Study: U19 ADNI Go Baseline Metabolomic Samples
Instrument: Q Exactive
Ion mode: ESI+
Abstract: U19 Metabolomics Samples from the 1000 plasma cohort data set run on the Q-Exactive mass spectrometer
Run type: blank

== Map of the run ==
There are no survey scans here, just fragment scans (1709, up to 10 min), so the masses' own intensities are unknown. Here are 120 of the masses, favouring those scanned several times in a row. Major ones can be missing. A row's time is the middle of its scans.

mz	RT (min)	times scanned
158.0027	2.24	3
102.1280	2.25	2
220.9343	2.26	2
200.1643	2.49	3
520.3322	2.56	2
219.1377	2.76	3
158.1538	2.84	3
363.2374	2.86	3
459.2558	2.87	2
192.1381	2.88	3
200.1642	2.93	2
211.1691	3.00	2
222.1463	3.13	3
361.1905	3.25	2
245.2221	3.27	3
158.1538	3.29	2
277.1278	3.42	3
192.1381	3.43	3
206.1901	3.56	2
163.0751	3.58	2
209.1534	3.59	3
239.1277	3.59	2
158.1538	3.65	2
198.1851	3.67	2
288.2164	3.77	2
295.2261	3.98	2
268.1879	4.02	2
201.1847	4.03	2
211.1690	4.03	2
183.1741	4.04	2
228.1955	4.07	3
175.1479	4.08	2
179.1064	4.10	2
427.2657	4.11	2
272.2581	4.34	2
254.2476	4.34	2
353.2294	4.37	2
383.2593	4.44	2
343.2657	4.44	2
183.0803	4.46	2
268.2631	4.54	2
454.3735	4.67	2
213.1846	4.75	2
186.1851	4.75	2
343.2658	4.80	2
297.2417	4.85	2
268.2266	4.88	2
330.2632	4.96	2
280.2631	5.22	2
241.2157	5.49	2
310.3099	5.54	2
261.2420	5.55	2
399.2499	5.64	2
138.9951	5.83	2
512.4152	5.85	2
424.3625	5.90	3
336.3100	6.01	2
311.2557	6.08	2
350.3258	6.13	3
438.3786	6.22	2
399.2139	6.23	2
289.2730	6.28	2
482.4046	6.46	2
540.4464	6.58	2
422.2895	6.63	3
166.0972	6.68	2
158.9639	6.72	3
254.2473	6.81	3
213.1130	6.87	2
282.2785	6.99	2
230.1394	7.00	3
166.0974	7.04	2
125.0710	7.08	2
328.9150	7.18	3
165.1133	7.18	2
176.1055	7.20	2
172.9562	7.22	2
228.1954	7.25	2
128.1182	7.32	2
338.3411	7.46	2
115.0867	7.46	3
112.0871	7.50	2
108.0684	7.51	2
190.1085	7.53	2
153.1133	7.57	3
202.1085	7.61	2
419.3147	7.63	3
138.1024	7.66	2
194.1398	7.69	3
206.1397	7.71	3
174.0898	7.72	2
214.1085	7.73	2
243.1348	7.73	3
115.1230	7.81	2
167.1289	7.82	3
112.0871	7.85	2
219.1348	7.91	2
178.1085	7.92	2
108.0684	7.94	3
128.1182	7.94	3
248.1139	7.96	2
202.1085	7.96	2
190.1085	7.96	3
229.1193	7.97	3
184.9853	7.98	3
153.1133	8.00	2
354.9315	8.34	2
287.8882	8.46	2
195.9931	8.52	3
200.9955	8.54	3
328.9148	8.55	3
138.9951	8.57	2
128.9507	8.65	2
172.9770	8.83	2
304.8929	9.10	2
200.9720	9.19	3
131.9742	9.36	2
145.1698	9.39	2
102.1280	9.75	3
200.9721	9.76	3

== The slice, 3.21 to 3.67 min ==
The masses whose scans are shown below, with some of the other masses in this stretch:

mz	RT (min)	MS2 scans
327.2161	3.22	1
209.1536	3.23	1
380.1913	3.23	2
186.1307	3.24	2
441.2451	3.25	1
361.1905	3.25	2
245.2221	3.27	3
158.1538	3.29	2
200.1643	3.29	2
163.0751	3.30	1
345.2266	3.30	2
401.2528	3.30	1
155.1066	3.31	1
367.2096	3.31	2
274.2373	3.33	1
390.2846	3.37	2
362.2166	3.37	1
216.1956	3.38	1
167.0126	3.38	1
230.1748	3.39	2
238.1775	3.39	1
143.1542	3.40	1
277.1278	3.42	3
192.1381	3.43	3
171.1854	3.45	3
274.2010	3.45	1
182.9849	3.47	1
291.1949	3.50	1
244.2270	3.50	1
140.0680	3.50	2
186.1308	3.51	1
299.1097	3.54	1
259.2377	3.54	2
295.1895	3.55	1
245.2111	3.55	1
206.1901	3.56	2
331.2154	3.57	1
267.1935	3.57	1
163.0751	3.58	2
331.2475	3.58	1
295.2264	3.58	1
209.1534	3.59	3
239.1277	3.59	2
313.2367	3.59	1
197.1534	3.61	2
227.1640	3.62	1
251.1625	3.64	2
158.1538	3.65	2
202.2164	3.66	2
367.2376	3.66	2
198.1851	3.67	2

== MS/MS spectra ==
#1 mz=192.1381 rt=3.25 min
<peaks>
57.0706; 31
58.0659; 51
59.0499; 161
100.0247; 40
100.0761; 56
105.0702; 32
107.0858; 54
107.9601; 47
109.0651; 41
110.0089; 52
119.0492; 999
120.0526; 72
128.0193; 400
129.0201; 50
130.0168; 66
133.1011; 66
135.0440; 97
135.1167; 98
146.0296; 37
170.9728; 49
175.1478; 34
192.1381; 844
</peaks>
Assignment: Assigned ions: 119.0492 C8H7O+, 59.0499 C3H7O+. Composition C12H18NO+; not identified further. Confidence 1.00.

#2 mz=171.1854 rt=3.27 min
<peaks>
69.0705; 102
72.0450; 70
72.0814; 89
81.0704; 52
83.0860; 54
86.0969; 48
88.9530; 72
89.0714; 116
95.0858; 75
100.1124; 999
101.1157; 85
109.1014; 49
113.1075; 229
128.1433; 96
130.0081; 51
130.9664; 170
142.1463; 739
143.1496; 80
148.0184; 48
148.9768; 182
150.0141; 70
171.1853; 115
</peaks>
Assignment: Likely formula C10H22N2 ([M+H]+, ion C10H23N2+). Confidence 0.87.
Ranked candidates for C10H22N2 [M+H]+:
- 0.17 N,N,N',N'-tetraethylethene-1,2-diamine, CCN(C=CN(CC)CC)CC
- 0.83 other

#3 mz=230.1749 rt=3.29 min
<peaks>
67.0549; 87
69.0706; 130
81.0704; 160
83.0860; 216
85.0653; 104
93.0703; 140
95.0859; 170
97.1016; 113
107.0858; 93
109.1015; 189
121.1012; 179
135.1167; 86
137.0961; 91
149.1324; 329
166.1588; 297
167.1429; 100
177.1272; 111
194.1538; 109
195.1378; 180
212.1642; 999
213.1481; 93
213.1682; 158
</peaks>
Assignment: Peaks explained: 212.1642 C12H22NO2+, 195.1378 C12H19O2+, 166.1588 C11H20N+, 149.1324 C11H17+, 109.1015 C8H13+, 83.0860 C6H11+. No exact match. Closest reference: Dodecanedioic acid, O=C(O)CCCCCCCCCCC(=O)O ([M+H]+ 231.1591), shifted by -0.9840 (+HN -O). That gives C12H23NO3 ([M+H]+). The link is tentative.

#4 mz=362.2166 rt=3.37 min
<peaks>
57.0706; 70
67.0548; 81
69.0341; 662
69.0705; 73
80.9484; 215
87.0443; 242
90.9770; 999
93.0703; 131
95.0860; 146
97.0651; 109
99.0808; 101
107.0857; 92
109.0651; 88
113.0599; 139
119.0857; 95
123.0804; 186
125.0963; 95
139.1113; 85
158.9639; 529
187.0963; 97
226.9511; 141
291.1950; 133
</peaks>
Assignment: Assigned ions: 123.0804 C8H11O+, 113.0599 C6H9O2+, 95.0860 C7H11+, 93.0703 C7H9+, 87.0443 C4H7O2+, 69.0341 C4H5O+. Ion formula probably C17H32NO7+. Some main peaks are unassigned, so the spectrum may be mixed.

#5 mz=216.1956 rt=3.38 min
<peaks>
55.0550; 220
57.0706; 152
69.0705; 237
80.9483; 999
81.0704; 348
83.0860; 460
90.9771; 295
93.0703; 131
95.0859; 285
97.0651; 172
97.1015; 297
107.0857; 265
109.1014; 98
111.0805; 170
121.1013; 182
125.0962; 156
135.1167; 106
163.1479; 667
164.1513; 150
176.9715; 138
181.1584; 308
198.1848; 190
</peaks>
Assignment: Likely formula C12H22O2 ([M+NH4]+, ion C12H26NO2+). This scan alone may not settle the call. Confidence 0.87.

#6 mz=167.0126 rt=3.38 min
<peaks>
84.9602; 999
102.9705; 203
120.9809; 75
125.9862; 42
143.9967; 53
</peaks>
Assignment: Reads as inorganic or metal-containing ion. Confidence 0.80.

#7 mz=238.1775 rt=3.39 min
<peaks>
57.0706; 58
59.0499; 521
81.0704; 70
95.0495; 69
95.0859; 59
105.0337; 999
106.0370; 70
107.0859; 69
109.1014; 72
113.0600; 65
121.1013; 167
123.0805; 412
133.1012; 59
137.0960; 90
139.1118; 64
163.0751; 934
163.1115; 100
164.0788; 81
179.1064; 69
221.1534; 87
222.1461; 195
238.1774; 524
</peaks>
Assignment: Composition C12H25NNaO2+; not identified further. This ion alone may not settle the call.

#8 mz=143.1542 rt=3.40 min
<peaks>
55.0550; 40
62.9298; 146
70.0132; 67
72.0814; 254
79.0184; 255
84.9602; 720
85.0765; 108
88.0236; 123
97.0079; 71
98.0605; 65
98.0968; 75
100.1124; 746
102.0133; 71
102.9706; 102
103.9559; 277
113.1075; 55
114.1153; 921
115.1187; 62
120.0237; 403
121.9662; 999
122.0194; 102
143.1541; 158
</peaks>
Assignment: Peaks explained: 113.1075 C6H13N2+, 100.1124 C6H14N+, 98.0968 C6H12N+, 85.0765 C4H9N2+, 72.0814 C4H10N+, 55.0550 C4H7+. Likely formula C8H18N2 ([M+H]+, ion C8H19N2+). Some main peaks are unassigned, so the spectrum may be mixed.

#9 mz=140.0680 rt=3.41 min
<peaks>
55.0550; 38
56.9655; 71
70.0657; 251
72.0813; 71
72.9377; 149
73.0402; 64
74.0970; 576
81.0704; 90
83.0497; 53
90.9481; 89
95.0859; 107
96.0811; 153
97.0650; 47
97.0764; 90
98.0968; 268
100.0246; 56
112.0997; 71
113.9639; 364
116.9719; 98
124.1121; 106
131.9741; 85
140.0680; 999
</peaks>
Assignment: Ion formula probably C5H11NNaO2+. This spectrum alone may not be enough to confirm it.

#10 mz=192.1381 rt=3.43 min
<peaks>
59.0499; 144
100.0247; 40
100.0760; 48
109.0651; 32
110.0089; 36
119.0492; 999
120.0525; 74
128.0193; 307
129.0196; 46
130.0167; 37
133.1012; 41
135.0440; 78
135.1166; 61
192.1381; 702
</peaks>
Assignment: Peaks explained: 119.0492 C8H7O+, 59.0499 C3H7O+. Composition C12H18NO+; not identified further. Confidence 1.00. Class: Benzene and substituted derivatives.

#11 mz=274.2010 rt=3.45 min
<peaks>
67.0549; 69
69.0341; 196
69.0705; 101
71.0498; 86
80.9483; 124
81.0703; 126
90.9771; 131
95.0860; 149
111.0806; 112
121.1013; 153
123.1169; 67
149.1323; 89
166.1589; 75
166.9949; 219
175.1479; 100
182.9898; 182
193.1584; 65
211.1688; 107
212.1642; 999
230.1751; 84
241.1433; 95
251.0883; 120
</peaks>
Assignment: Assigned ions: 212.1642 C12H22NO2+, 121.1013 C9H13+, 111.0806 C7H11O+, 95.0860 C7H11+, 81.0703 C6H9+, 69.0341 C4H5O+. Composition C14H28NO4+; not identified further. Confidence 0.97.

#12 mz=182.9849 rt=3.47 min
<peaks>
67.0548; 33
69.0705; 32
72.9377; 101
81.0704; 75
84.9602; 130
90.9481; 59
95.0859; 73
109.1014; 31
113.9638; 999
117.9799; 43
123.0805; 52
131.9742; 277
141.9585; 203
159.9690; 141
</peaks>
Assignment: Reads as inorganic or metal-containing ion. Confidence 0.80.

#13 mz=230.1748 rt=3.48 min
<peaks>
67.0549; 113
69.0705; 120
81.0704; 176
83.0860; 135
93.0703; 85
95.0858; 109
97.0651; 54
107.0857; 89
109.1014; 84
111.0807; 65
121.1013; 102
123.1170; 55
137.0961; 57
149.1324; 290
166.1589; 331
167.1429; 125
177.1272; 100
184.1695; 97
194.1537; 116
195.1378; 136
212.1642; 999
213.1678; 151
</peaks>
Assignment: Fragments: 212.1642 C12H22NO2+, 166.1589 C11H20N+. Level 3: related to the [M+H]+ ion of Dodecanedioic acid, O=C(O)CCCCCCCCCCC(=O)O, with +HN -O (-0.9840 Da). So [M+H]+ of C12H23NO3. The scaffold is a hypothesis.

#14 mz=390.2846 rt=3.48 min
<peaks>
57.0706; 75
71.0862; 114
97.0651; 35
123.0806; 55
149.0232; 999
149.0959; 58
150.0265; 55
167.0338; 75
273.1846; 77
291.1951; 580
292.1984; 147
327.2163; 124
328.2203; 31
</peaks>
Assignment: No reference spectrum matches. Formula: undetermined. By mass alone: 149.0959 C10H13O+, 149.0232 C8H5O3+, 123.0806 C8H11O+.

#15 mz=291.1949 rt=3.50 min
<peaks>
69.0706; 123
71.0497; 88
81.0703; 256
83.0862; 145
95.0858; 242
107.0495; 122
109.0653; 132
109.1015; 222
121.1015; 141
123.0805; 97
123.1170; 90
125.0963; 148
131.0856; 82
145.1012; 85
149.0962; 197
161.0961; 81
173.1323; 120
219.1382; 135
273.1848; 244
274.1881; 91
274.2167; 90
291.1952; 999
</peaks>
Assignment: Assigned product ions: 273.1848 C18H25O2+, 95.0858 C7H11+, 81.0703 C6H9+. Composition C18H27O3+; not identified further. Confidence 1.00.

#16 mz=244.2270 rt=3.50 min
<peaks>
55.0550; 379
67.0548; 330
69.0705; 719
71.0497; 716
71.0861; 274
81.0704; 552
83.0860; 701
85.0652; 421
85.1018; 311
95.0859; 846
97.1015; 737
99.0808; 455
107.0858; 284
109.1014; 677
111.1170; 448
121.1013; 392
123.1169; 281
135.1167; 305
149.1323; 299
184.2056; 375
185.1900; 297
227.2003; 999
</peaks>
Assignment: Assigned ions: 227.2003 C14H27O2+, 97.1015 C7H13+, 95.0859 C7H11+. Composition C14H30NO2+; not identified further. Confidence 1.00.

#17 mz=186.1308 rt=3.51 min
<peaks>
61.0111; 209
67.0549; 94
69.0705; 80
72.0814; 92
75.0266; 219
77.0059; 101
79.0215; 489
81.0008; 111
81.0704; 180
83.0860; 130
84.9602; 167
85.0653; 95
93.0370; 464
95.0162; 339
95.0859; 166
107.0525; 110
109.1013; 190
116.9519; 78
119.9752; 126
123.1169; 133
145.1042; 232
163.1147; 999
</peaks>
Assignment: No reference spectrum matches. Formula: undetermined. By mass alone: 123.1169 C9H15+, 109.1013 C8H13+, 95.0859 C7H11+, 83.0860 C6H11+, 81.0704 C6H9+.

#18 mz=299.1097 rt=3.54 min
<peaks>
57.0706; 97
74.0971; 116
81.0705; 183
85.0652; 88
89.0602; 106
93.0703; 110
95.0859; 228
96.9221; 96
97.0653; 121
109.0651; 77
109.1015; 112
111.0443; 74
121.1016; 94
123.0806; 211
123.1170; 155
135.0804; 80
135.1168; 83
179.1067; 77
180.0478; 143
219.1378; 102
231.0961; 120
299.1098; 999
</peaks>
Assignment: Likely Triethyl citrate, CCOC(=O)CC(O)(CC(=O)OCC)C(=O)OCC (C12H20O7, [M+Na]+). This ion alone may not settle the call. Confidence 0.74.

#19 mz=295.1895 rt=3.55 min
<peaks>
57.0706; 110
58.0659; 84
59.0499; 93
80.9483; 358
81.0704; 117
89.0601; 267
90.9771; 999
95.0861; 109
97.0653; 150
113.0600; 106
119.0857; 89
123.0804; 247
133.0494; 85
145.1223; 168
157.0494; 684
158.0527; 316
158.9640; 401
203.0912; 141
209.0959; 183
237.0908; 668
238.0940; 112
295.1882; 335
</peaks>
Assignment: Ion formula probably C17H27O4+. This ion alone may not settle the call. Some main peaks are unassigned, so the spectrum may be mixed.

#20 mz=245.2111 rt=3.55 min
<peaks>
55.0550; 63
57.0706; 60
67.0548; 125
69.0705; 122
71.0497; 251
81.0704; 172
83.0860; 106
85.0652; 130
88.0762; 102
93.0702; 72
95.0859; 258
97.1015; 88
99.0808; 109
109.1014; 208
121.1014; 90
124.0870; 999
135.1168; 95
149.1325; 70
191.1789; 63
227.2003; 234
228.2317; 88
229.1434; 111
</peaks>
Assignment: Peaks explained: 95.0859 C7H11+, 71.0497 C4H7O+. Likely formula C14H28O3 ([M+H]+, ion C14H29O3+). Confidence 0.85.

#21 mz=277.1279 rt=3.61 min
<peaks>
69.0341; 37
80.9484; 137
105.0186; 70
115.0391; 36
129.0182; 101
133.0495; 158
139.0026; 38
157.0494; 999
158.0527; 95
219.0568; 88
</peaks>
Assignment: Peaks explained: 157.0494 C7H9O4+, 133.0495 C5H9O4+, 129.0182 C5H5O4+. [M+H]+ of C12H20O7: Triethyl citrate, CCOC(=O)CC(O)(CC(=O)OCC)C(=O)OCC. Confidence 0.92. Class: Carboxylic acids and derivatives.
Ranked candidates for C12H20O7 [M+H]+:
- 0.92 Triethyl citrate, CCOC(=O)CC(O)(CC(=O)OCC)C(=O)OCC
- 0.08 other

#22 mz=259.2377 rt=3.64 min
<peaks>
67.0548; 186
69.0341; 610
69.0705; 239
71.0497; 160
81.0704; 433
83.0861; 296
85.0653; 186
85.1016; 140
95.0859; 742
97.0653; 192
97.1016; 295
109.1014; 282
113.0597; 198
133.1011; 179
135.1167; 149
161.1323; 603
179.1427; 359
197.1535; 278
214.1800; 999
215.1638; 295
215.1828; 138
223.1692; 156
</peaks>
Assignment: Ion formula probably C14H31N2O2+. This spectrum alone may not be enough to confirm it. Confidence 0.70.

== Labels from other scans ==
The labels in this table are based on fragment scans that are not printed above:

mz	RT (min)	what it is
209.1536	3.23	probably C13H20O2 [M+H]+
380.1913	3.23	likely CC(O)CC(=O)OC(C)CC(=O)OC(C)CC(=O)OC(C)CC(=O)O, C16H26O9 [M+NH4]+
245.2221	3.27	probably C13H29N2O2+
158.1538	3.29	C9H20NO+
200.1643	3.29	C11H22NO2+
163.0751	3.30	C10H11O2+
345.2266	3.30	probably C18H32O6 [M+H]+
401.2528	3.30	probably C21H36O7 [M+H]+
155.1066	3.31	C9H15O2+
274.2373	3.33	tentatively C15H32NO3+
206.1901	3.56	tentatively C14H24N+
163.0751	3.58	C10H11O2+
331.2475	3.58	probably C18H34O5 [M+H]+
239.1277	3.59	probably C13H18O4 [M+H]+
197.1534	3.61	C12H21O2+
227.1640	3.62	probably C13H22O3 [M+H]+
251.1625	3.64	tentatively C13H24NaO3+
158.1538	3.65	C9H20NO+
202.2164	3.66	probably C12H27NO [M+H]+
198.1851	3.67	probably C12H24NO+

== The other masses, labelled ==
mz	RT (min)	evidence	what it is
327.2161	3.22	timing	probably [M+H-H2O]+ of the molecule that gives 345.2266 (C18H32O6)
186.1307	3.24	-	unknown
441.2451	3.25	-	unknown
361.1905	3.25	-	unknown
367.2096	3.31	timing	probably [M+Na]+ of the molecule that gives 345.2266 (C18H32O6)
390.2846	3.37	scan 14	unknown
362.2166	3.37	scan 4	tentatively C17H32NO7+ (the spectrum may be mixed)
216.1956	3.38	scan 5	probably C12H22O2 [M+NH4]+
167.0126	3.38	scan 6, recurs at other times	probably an inorganic or metal-containing ion (perhaps background, or a peak's tail)
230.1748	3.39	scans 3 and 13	probably C12H23NO3 [M+H]+
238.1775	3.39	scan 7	probably C12H25NNaO2+
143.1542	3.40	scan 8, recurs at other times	probably C8H18N2 [M+H]+ (the spectrum may be mixed) (perhaps background, or a peak's tail)
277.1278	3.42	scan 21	Triethyl citrate, C12H20O7 [M+H]+, usually a lab contaminant
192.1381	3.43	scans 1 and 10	C12H18NO+
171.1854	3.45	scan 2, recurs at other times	probably C10H22N2 [M+H]+ (perhaps background, or a peak's tail)
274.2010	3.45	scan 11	C14H28NO4+
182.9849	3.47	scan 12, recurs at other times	probably an inorganic or metal-containing ion (perhaps background, or a peak's tail)
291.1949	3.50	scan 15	C18H27O3+
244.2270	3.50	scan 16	C14H30NO2+
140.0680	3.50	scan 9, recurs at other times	tentatively C5H11NNaO2+ (perhaps background, or a peak's tail)
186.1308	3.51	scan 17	unknown
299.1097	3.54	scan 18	likely Triethyl citrate, C12H20O7 [M+Na]+, usually a lab contaminant
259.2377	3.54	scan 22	tentatively C14H31N2O2+
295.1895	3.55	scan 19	tentatively C17H27O4+ (the spectrum may be mixed)
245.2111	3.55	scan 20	probably C14H28O3 [M+H]+
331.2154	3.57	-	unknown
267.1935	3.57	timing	probably [M+Na]+ of the molecule that gives 245.2111 (C14H28O3)
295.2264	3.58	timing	probably [M+H-2H2O]+ of the molecule that gives 331.2475 (C18H34O5)
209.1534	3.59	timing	probably [M+H-H2O]+ of the molecule that gives 227.1640 (C13H22O3)
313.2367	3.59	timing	probably [M+H-H2O]+ of the molecule that gives 331.2475 (C18H34O5)
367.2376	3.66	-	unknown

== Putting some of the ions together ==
- At 3.30 min, 3 masses probably come from one molecule, C18H32O6: 345.2266 [M+H]+, 367.2096 [M+Na]+ and 327.2161 [M+H-H2O]+.
- At 3.55 min, 2 masses probably come from one molecule, C14H28O3: 245.2111 [M+H]+ and 267.1935 [M+Na]+.
- At 3.58 min, 3 masses probably come from one molecule, C18H34O5: 331.2475 [M+H]+, 313.2367 [M+H-H2O]+ and 295.2264 [M+H-2H2O]+.
- At 3.62 min, 2 masses probably come from one molecule, C13H22O3: 227.1640 [M+H]+ and 209.1534 [M+H-H2O]+.